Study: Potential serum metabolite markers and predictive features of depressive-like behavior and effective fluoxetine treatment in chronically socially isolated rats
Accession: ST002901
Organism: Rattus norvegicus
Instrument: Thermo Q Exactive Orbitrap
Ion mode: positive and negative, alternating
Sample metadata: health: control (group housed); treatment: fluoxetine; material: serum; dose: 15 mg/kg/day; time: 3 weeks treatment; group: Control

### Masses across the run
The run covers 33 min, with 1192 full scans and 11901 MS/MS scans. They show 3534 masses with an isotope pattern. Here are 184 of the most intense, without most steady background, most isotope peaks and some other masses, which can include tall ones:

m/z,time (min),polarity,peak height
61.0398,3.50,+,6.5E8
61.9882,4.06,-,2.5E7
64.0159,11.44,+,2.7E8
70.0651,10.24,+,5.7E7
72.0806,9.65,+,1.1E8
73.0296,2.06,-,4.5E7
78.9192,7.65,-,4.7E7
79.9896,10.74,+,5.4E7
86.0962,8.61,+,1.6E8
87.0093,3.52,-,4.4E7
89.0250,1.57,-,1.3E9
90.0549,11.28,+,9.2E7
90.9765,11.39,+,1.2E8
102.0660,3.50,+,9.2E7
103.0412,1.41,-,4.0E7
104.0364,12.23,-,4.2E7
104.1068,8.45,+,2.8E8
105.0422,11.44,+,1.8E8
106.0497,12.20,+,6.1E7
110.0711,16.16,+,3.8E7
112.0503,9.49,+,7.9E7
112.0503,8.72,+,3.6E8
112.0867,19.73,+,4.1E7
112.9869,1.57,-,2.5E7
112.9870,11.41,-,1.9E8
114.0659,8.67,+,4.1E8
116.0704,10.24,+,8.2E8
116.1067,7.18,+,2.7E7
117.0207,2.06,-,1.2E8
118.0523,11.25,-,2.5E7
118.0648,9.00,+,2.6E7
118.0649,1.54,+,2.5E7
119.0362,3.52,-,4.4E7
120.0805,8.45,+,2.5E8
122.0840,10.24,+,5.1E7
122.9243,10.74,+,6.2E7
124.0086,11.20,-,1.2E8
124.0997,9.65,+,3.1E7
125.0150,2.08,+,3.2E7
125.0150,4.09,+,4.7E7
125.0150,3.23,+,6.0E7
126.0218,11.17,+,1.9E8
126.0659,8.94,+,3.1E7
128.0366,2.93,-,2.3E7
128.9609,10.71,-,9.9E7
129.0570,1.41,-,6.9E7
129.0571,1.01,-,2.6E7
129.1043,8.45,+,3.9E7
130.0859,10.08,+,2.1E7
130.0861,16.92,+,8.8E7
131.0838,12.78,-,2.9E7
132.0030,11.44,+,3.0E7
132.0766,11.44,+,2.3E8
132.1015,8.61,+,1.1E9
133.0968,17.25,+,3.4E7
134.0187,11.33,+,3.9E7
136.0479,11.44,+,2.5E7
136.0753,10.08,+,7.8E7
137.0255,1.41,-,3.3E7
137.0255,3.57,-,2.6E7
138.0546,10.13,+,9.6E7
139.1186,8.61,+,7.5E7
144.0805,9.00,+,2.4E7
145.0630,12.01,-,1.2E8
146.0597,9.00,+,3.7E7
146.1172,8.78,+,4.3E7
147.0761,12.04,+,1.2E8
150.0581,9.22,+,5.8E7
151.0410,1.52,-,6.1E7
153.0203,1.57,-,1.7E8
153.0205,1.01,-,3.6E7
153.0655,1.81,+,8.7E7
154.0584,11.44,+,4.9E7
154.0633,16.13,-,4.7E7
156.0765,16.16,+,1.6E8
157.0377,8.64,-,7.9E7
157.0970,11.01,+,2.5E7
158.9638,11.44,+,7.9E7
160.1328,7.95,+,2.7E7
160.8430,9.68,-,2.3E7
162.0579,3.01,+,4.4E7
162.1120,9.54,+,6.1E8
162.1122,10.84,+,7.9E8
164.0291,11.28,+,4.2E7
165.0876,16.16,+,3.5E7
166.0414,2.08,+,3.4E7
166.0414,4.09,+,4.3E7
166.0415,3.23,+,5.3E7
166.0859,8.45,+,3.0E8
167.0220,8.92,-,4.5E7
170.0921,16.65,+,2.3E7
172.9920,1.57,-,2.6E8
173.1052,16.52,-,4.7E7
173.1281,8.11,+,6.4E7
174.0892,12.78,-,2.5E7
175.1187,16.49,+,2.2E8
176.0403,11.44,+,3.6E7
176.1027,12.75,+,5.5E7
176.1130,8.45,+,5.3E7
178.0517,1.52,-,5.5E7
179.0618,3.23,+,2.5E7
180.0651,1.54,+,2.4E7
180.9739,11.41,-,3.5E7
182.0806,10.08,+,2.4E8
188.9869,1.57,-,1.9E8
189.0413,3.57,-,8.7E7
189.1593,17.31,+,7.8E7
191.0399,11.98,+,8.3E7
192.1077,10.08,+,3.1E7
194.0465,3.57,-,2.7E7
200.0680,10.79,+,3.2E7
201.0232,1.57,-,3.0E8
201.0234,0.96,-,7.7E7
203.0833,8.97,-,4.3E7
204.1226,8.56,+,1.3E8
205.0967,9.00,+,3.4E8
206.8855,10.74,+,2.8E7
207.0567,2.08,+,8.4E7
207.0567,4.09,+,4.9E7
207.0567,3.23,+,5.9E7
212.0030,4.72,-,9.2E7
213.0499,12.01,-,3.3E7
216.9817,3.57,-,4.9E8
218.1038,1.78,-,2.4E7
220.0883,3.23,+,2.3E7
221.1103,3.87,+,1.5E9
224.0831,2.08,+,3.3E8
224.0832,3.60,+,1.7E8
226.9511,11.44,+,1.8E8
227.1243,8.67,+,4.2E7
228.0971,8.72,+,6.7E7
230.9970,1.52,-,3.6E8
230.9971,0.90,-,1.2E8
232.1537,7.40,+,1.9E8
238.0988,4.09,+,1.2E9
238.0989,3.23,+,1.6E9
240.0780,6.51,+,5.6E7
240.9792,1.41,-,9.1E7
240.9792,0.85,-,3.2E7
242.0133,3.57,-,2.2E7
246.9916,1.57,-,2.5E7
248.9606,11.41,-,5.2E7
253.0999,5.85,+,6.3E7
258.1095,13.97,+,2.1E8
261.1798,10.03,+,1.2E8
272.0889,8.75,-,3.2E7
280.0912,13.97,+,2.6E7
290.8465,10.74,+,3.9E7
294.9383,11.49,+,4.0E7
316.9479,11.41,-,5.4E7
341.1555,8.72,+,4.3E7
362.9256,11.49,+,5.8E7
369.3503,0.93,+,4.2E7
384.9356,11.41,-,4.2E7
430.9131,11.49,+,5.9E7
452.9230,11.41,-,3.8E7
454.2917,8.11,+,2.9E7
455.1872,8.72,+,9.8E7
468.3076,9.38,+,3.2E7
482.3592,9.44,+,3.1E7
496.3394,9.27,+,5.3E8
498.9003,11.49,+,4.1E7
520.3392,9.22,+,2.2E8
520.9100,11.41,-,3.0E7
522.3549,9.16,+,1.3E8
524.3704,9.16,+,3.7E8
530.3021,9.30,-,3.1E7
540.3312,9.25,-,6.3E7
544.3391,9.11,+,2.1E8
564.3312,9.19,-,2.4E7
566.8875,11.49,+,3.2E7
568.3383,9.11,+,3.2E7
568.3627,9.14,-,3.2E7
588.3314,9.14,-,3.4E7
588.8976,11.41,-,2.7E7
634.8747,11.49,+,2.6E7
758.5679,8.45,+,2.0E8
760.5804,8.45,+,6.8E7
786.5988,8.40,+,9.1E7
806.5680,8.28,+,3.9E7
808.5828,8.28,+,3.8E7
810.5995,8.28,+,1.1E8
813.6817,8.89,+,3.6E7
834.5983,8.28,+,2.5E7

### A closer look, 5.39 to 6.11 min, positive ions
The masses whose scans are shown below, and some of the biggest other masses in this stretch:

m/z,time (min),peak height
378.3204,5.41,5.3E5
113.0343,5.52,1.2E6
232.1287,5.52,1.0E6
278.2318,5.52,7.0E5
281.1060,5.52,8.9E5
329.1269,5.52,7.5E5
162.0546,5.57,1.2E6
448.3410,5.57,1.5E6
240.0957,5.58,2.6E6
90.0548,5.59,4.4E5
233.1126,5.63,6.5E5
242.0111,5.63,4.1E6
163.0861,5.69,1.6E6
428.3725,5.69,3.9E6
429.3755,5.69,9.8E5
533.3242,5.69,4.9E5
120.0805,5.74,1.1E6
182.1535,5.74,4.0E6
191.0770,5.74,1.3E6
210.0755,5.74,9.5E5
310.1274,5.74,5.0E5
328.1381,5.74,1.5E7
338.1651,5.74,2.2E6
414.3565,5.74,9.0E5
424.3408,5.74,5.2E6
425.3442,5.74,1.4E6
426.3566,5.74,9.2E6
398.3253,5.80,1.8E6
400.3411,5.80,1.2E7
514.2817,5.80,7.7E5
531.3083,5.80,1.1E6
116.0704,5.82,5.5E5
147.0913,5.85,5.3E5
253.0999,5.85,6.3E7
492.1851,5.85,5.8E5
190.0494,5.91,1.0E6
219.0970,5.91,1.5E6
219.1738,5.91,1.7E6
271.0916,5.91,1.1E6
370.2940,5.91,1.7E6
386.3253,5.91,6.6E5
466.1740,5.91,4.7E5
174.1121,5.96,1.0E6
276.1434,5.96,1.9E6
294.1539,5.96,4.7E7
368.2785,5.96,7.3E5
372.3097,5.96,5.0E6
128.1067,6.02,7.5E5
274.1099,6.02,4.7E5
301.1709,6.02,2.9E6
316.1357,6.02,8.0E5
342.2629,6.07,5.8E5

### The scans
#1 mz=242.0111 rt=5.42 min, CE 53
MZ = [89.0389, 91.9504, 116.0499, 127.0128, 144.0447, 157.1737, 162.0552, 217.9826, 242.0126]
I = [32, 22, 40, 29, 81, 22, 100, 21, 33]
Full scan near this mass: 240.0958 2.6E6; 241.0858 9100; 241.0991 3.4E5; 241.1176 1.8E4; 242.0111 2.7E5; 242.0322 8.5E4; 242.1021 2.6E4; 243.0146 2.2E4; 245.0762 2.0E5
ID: Ion C9H8NO5S+, likely [M+H]+ of C9H7NO5S; structure open.
Assigned peaks: 242.0126 = precursor | 162.0552 = C9H8NO2+ | 144.0447 = C9H6NO+ | 116.0499 = C8H6N+ | 89.0389 = C7H5+
Possible structures for C9H7NO5S [M+H]+ (probability): 2,8-Quinolinediol 2-sulfate, O=S(=O)(O)Oc1ccc2cccc(O)c2n1, p=7% | O=S(=O)(O)Oc1cc(O)c2ccccc2n1 (in silico), p=4% | none of these, p=89%

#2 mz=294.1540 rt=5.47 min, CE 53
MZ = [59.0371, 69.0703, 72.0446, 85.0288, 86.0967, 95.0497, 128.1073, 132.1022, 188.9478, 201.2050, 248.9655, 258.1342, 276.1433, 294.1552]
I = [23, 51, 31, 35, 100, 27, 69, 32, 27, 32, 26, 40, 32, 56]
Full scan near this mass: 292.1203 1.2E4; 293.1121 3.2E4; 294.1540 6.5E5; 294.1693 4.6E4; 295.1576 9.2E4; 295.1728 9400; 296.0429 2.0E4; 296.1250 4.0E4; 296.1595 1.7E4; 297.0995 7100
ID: Ion formula probably C12H24NO7+.
Assigned peaks: 294.1552 = precursor | 258.1342 = C12H20NO5+ | 132.1022 = C6H14NO2+ | 128.1073 = C7H14NO+ | 95.0497 = C6H7O+ | 86.0967 = C5H12N+ | 85.0288 = C4H5O2+ | 72.0446 = C3H6NO+ | 69.0703 = C5H9+

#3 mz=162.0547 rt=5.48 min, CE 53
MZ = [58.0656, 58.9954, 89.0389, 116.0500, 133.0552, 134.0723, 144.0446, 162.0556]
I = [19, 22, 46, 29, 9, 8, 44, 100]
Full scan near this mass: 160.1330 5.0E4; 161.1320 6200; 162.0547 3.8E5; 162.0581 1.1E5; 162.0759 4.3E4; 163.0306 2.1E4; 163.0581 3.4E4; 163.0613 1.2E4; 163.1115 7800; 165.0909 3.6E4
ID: Composition C9H8NO2+; not identified further.
Assigned peaks: 162.0556 = precursor | 144.0446 = C9H6NO+ | 116.0500 = C8H6N+ | 89.0389 = C7H5+

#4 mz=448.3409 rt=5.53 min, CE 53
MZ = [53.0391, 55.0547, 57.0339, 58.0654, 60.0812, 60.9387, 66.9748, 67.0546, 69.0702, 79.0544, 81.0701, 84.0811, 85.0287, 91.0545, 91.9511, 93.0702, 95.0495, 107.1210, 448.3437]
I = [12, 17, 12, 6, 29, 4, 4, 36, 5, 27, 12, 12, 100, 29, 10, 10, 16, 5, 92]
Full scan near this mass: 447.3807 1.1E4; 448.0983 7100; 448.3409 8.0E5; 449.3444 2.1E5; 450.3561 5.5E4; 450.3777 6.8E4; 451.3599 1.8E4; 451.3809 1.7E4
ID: [M+H]+ of C27H45NO4. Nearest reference: CAR 20:4; the fit is partial.
Assigned peaks: 448.3437 = precursor | 93.0702 = C7H9+ | 91.0545 = C7H7+ | 85.0287 = C4H5O2+ | 84.0811 = C5H10N+ | 81.0701 = C6H9+ | 79.0544 = C6H7+ | 69.0702 = C5H9+ | 67.0546 = C5H7+ | 60.0812 = C3H10N+ | 58.0654 = C3H8N+ | 57.0339 = C3H5O+ | 55.0547 = C4H7+

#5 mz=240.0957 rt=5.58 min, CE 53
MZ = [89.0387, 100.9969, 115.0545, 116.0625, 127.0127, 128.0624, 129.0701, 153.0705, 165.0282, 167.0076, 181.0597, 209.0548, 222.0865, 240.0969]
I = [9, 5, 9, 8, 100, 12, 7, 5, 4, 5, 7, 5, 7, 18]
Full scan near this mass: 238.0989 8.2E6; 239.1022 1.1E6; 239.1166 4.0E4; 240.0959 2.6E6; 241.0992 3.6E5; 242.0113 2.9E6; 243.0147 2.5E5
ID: Composition C13H17ClNO+; not identified further. The selected precursor is its M+2 isotope peak.

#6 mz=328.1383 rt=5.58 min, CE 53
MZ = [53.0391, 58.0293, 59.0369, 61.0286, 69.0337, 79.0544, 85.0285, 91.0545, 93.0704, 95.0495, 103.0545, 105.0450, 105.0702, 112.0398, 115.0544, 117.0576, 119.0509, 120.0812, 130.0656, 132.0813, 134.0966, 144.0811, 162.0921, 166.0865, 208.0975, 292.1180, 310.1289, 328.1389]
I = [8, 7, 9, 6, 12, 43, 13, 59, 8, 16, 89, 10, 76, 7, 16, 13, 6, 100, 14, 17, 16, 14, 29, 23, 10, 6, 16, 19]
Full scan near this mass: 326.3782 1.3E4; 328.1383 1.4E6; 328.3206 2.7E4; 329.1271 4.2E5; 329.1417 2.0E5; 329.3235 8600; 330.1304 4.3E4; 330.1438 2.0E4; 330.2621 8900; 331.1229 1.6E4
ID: Ion C15H22NO7+, likely [M+H]+ of C15H21NO7; structure open.
Assigned peaks: 328.1389 = precursor | 310.1289 = C15H20NO6+ | 292.1180 = C15H18NO5+ | 208.0975 = C11H14NO3+ | 166.0865 = C9H12NO2+ | 162.0921 = C10H12NO+ | 144.0811 = C10H10N+ | 134.0966 = C9H12N+ | 132.0813 = C9H10N+ | 130.0656 = C9H8N+ | 120.0812 = C8H10N+ | 117.0576 = C8H7N+• | 115.0544 = C9H7+ | 112.0398 = C5H6NO2+ | 105.0702 = C8H9+ | 103.0545 = C8H7+ | 95.0495 = C6H7O+ | 93.0704 = C7H9+ | 91.0545 = C7H7+ | 85.0285 = C4H5O2+ | 79.0544 = C6H7+ | 69.0337 = C4H5O+ | 61.0286 = C2H5O2+ | 58.0293 = C2H4NO+ | 53.0391 = C4H5+
Possible structures for C15H21NO7 [M+H]+ (probability): O=CC(NC(Cc1ccccc1)C(=O)O)C(O)C(O)C(O)CO, p=13% | O=C(O)C(Cc1ccccc1)NC1OC(CO)C(O)C(O)C1O (in silico), p=5% | none of these, p=82%

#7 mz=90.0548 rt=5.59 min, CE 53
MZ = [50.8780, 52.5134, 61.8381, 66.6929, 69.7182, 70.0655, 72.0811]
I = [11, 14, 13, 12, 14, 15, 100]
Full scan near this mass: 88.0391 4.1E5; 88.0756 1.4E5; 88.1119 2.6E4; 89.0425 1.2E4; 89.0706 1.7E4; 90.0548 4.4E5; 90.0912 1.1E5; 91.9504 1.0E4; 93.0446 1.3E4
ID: Composition C3H8NO2+; not identified further. Some main peaks are unassigned, so the spectrum may be mixed.

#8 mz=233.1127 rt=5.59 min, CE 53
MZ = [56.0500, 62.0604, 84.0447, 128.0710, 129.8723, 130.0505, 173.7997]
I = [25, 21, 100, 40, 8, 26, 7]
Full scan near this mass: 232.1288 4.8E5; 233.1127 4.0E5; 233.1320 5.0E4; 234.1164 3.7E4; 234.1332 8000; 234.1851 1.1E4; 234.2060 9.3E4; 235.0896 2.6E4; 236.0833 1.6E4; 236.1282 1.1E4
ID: Ion C9H17N2O5+, likely [M+H]+ of C9H16N2O5; structure open. Likely class: Carboxylic acids and derivatives.
Assigned peaks: 130.0505 = C5H8NO3+ | 128.0710 = C6H10NO2+ | 84.0447 = C4H6NO+ | 62.0604 = C2H8NO+ | 56.0500 = C3H6N+
Possible structures for C9H16N2O5 [M+H]+ (probability): 2-acetamido-5-(2-hydroxyethylamino)-5-oxopentanoic acid, CC(=O)NC(CCC(=O)NCCO)C(=O)O (in silico), p=16% | none of these, p=84%

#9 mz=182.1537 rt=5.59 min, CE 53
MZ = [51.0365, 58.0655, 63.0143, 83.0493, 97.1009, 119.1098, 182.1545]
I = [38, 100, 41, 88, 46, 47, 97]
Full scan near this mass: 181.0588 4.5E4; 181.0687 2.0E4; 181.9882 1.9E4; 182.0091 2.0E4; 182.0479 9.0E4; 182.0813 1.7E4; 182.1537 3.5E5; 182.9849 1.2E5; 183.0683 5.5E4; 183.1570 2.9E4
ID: Ion formula probably C11H20NO+.
Assigned peaks: 182.1545 = precursor | 97.1009 = C7H13+ | 83.0493 = C5H7O+ | 58.0655 = C3H8N+

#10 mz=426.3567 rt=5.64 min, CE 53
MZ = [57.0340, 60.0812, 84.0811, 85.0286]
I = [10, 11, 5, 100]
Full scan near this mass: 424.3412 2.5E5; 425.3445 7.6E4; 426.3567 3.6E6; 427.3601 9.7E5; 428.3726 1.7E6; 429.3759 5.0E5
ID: Composition C25H48NO4+; not identified further. Likely class: Fatty Acyls.
Assigned peaks: 85.0286 = C4H5O2+ | 84.0811 = C5H10N+ | 60.0812 = C3H10N+ | 57.0340 = C3H5O+

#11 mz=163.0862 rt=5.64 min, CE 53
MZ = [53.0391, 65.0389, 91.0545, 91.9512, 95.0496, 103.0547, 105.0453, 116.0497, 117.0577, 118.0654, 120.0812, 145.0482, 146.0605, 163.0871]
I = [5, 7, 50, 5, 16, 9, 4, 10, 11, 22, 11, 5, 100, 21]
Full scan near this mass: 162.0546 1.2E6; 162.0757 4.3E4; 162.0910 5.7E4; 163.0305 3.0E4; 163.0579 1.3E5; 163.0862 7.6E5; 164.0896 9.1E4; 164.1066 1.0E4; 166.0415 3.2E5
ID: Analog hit: 4-Aminobenzamide | NC(=O)c1ccc(N)cc1 | [M+H]+ | delta +26.0157 | +C2H2. (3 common, 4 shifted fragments) Formula C9H10N2O, [M+H]+. Reads as C2H2 more (two carbons and a double bond). Treat the relationship as a lead only.
Assigned peaks: 163.0871 = precursor | 146.0605 = C9H8NO+ | 120.0812 = C8H10N+ | 118.0654 = C8H8N+ | 105.0453 = C6H5N2+ | 103.0547 = C8H7+ | 95.0496 = C6H7O+ | 91.0545 = C7H7+ | 65.0389 = C5H5+ | 53.0391 = C4H5+

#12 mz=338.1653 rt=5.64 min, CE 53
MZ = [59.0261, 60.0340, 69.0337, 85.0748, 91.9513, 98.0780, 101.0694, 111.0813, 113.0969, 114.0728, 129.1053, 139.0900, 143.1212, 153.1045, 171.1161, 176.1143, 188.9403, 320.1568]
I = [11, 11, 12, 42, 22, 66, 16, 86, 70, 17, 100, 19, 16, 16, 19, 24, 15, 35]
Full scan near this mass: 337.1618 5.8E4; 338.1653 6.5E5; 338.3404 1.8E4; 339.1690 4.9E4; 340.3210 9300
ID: Mass differences fit H2O to 320.1568, C6H10O5 to 176.1143.

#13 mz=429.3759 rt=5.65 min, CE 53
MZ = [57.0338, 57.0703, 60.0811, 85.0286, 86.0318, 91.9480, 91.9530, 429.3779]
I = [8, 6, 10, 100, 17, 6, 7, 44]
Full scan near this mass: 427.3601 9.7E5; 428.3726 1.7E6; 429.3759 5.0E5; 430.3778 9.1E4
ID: Not annotated.

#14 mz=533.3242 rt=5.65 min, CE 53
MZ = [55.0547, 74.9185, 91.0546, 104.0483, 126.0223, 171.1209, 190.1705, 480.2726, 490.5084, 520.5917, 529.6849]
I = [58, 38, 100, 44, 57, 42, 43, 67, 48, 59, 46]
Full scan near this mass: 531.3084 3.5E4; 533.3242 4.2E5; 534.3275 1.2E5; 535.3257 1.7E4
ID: Ion formula probably C26H49N2O7S+.

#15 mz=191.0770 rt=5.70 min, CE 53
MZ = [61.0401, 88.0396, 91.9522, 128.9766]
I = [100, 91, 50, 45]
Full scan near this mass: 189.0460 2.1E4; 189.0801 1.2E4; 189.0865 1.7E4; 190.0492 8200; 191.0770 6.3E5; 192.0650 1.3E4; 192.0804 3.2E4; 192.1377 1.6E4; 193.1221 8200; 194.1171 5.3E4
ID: Ion formula probably C5H11N4O4+. Likely class: Carboxylic acids and derivatives.
Assigned peaks: 88.0396 = C3H6NO2+
Possible structures for C5H10N4O4 [M+H]+ (probability): methyl 2,2-bis(carbamoylamino)acetate, COC(=O)C(NC(N)=O)NC(N)=O (in silico), p=6% | [5-hydroxy-1-(hydroxymethyl)-2-oxoimidazolidin-4-yl]urea, NC(=O)NC1NC(=O)N(CO)C1O, p=4% | none of these, p=90%

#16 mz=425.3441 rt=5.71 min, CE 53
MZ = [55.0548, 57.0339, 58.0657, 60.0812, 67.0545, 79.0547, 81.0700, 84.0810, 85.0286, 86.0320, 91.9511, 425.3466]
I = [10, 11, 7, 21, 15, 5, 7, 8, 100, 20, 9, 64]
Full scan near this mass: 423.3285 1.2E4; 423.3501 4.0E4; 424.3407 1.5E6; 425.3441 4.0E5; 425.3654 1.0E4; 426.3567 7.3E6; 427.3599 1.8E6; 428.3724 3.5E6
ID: Composition C25H46NO4+; not identified further. Likely class: Fatty Acyls. The selected precursor is its M+1 isotope peak.

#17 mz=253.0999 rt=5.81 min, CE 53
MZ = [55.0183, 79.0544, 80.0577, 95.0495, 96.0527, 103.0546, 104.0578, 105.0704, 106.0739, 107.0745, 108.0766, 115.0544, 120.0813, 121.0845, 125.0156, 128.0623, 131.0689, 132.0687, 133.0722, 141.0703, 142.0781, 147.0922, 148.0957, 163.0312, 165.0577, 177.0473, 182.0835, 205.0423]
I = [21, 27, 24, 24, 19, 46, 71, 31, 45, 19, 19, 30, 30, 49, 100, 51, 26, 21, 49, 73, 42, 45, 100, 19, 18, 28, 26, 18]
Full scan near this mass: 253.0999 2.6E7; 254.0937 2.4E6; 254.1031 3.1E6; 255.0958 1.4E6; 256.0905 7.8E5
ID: Ion C12H17N2O2S+, likely [M+H]+ of C12H16N2O2S; structure open. Likely class: Benzene and substituted derivatives. This scan alone may not settle the call.
Assigned peaks: 182.0835 = C12H10N2+• | 147.0922 = C9H11N2+ | 142.0781 = C11H10+• | 141.0703 = C11H9+ | 132.0687 = C8H8N2+• | 128.0623 = C10H8+• | 120.0813 = C8H10N+ | 115.0544 = C9H7+ | 105.0704 = C8H9+ | 103.0546 = C8H7+ | 95.0495 = C6H7O+ | 79.0544 = C6H7+ | 55.0183 = C3H3O+

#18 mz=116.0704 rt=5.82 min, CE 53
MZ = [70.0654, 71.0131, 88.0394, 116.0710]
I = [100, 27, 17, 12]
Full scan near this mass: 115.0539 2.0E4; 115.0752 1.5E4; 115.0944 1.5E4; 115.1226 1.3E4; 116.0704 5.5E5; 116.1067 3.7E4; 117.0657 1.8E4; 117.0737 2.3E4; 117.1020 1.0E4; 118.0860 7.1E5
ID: Ion C5H10NO2+, likely [M+H]+ of C5H9NO2; structure open. Likely class: Carboxylic acids and derivatives.
Assigned peaks: 116.0710 = precursor | 88.0394 = C3H6NO2+ | 71.0131 = C3H3O2+ | 70.0654 = C4H8N+
Possible structures for C5H9NO2 [M+H]+ (probability): Proline, O=C(O)C1CCCN1, p=41% | none of these, p=59%

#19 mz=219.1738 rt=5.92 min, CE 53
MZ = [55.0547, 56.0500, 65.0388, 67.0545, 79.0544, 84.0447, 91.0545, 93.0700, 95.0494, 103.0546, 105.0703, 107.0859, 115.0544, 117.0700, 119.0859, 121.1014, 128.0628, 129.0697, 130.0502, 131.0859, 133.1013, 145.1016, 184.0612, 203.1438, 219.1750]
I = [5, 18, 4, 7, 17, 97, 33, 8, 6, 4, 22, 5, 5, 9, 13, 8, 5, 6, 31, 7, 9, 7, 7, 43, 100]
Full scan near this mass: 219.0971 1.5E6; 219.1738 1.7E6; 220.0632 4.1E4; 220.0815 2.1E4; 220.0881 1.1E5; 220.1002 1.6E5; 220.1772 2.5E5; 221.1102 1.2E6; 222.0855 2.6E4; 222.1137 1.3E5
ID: Composition C15H23O+; not identified further.

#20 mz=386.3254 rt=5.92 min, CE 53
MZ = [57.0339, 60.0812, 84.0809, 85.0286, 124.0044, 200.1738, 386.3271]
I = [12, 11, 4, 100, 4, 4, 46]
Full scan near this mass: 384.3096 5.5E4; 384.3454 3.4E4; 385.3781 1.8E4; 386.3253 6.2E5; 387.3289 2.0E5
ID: Composition C22H44NO4+; not identified further. Likely class: Fatty Acyls.
Assigned peaks: 386.3271 = precursor | 85.0286 = C4H5O2+ | 84.0809 = C5H10N+ | 60.0812 = C3H10N+ | 57.0339 = C3H5O+

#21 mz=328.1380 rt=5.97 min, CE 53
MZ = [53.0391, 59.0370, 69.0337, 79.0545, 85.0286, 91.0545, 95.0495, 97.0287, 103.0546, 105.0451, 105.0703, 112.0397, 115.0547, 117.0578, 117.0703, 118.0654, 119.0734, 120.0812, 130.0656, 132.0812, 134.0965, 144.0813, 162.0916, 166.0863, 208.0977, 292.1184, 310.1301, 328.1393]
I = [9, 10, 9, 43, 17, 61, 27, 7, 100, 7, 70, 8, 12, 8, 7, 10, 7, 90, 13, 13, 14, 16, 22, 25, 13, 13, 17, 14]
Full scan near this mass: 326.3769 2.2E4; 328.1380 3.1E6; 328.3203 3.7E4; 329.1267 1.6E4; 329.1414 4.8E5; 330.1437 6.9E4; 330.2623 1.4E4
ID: Ion C15H22NO7+, likely [M+H]+ of C15H21NO7; structure open.
Assigned peaks: 328.1393 = precursor | 310.1301 = C15H20NO6+ | 292.1184 = C15H18NO5+ | 208.0977 = C11H14NO3+ | 166.0863 = C9H12NO2+ | 162.0916 = C10H12NO+ | 144.0813 = C10H10N+ | 134.0965 = C9H12N+ | 132.0812 = C9H10N+ | 130.0656 = C9H8N+ | 120.0812 = C8H10N+ | 118.0654 = C8H8N+ | 117.0703 = C9H9+ | 115.0547 = C9H7+ | 112.0397 = C5H6NO2+ | 105.0703 = C8H9+ | 103.0546 = C8H7+ | 97.0287 = C5H5O2+ | 95.0495 = C6H7O+ | 91.0545 = C7H7+ | 85.0286 = C4H5O2+ | 79.0545 = C6H7+ | 69.0337 = C4H5O+ | 53.0391 = C4H5+
Possible structures for C15H21NO7 [M+H]+ (probability): O=CC(NC(Cc1ccccc1)C(=O)O)C(O)C(O)C(O)CO, p=13% | O=C(O)C(Cc1ccccc1)NC1OC(CO)C(O)C(O)C1O (in silico), p=5% | none of these, p=82%

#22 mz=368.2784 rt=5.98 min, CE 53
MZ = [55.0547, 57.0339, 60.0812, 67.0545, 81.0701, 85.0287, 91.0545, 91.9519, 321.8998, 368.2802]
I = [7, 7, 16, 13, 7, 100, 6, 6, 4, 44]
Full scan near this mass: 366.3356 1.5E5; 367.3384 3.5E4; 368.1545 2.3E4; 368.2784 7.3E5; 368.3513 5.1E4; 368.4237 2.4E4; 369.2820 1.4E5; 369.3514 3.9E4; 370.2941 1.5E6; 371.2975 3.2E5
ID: Composition C21H38NO4+; not identified further.
Assigned peaks: 368.2802 = precursor | 91.0545 = C7H7+ | 85.0287 = C4H5O2+ | 81.0701 = C6H9+ | 67.0545 = C5H7+ | 60.0812 = C3H10N+ | 57.0339 = C3H5O+ | 55.0547 = C4H7+

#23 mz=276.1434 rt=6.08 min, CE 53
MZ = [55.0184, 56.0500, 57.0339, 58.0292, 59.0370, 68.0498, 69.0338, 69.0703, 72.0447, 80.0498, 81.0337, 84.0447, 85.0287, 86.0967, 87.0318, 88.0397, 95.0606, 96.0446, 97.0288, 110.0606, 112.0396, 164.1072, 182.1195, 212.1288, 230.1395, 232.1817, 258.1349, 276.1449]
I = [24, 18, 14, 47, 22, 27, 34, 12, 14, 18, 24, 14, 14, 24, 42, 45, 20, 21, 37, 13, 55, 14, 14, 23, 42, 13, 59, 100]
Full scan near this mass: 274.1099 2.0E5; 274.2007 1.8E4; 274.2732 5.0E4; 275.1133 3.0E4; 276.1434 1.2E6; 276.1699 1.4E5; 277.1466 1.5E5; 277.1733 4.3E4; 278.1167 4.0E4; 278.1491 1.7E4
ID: Composition C12H22NO6+; not identified further.
Assigned peaks: 276.1449 = precursor | 258.1349 = C12H20NO5+ | 230.1395 = C11H20NO4+ | 212.1288 = C11H18NO3+ | 164.1072 = C10H14NO+ | 112.0396 = C5H6NO2+ | 110.0606 = C6H8NO+ | 97.0288 = C5H5O2+ | 96.0446 = C5H6NO+ | 88.0397 = C3H6NO2+ | 86.0967 = C5H12N+ | 85.0287 = C4H5O2+ | 84.0447 = C4H6NO+ | 81.0337 = C5H5O+ | 80.0498 = C5H6N+ | 72.0447 = C3H6NO+ | 69.0703 = C5H9+ | 69.0338 = C4H5O+ | 68.0498 = C4H6N+ | 58.0292 = C2H4NO+ | 57.0339 = C3H5O+ | 56.0500 = C3H6N+ | 55.0184 = C3H3O+
Possible structures for C12H23NO7 [M+H-H2O]+ (probability): CC(C)CC(NC(C=O)C(O)C(O)C(O)CO)C(=O)O, p=13% | none of these, p=87%

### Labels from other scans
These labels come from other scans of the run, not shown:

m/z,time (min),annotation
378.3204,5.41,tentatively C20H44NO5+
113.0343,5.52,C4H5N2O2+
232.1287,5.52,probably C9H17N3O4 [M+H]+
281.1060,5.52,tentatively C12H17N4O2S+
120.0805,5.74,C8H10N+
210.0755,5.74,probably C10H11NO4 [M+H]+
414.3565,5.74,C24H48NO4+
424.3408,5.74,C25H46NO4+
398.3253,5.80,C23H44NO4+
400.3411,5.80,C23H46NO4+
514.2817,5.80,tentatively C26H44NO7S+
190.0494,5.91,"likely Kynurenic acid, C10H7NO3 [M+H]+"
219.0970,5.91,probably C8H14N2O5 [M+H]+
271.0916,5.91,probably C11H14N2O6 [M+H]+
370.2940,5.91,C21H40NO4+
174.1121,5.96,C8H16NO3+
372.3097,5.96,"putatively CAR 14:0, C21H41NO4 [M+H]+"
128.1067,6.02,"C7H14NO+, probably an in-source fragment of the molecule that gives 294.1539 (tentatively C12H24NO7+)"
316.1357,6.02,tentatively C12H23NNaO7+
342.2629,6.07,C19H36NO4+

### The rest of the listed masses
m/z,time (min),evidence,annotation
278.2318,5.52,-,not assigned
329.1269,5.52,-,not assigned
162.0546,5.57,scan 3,C9H8NO2+
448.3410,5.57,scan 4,"tentatively CAR 20:4 or an isomer, C27H45NO4 [M+H]+"
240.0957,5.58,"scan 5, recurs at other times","perhaps an isotope peak of C13H17ClNO+ (perhaps background, or a peak's tail)"
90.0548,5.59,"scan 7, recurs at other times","probably C3H8NO2+ (the spectrum may be mixed) (perhaps background, or a peak's tail)"
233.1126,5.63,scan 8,probably C9H16N2O5 [M+H]+
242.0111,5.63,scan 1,probably C9H7NO5S [M+H]+
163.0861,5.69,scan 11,probably C9H10N2O [M+H]+
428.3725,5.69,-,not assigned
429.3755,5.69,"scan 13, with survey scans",probably an isotope peak of 428.3725
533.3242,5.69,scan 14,tentatively C26H49N2O7S+
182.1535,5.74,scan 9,tentatively C11H20NO+
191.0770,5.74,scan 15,tentatively C5H11N4O4+
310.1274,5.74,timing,probably [M+H-H2O]+ of the molecule that gives 328.1381 (C15H21NO7)
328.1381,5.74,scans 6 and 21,probably C15H21NO7 [M+H]+
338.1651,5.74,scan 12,not assigned
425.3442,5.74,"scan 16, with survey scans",probably an isotope peak of 424.3408
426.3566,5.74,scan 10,C25H48NO4+
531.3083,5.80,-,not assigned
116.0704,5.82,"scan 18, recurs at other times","probably C5H9NO2 [M+H]+ (perhaps background, or a peak's tail)"
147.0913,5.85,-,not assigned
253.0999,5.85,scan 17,probably C12H16N2O2S [M+H]+
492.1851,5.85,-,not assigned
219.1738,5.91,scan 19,probably C15H23O+
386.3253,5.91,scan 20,C22H44NO4+
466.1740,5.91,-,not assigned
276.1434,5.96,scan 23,C12H22NO6+
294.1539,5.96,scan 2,tentatively C12H24NO7+
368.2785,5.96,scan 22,C21H38NO4+
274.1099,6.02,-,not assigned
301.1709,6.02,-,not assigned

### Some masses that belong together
- At 5.74 min, 2 masses probably come from one molecule, C15H21NO7: 328.1381 [M+H]+ and 310.1274 [M+H-H2O]+.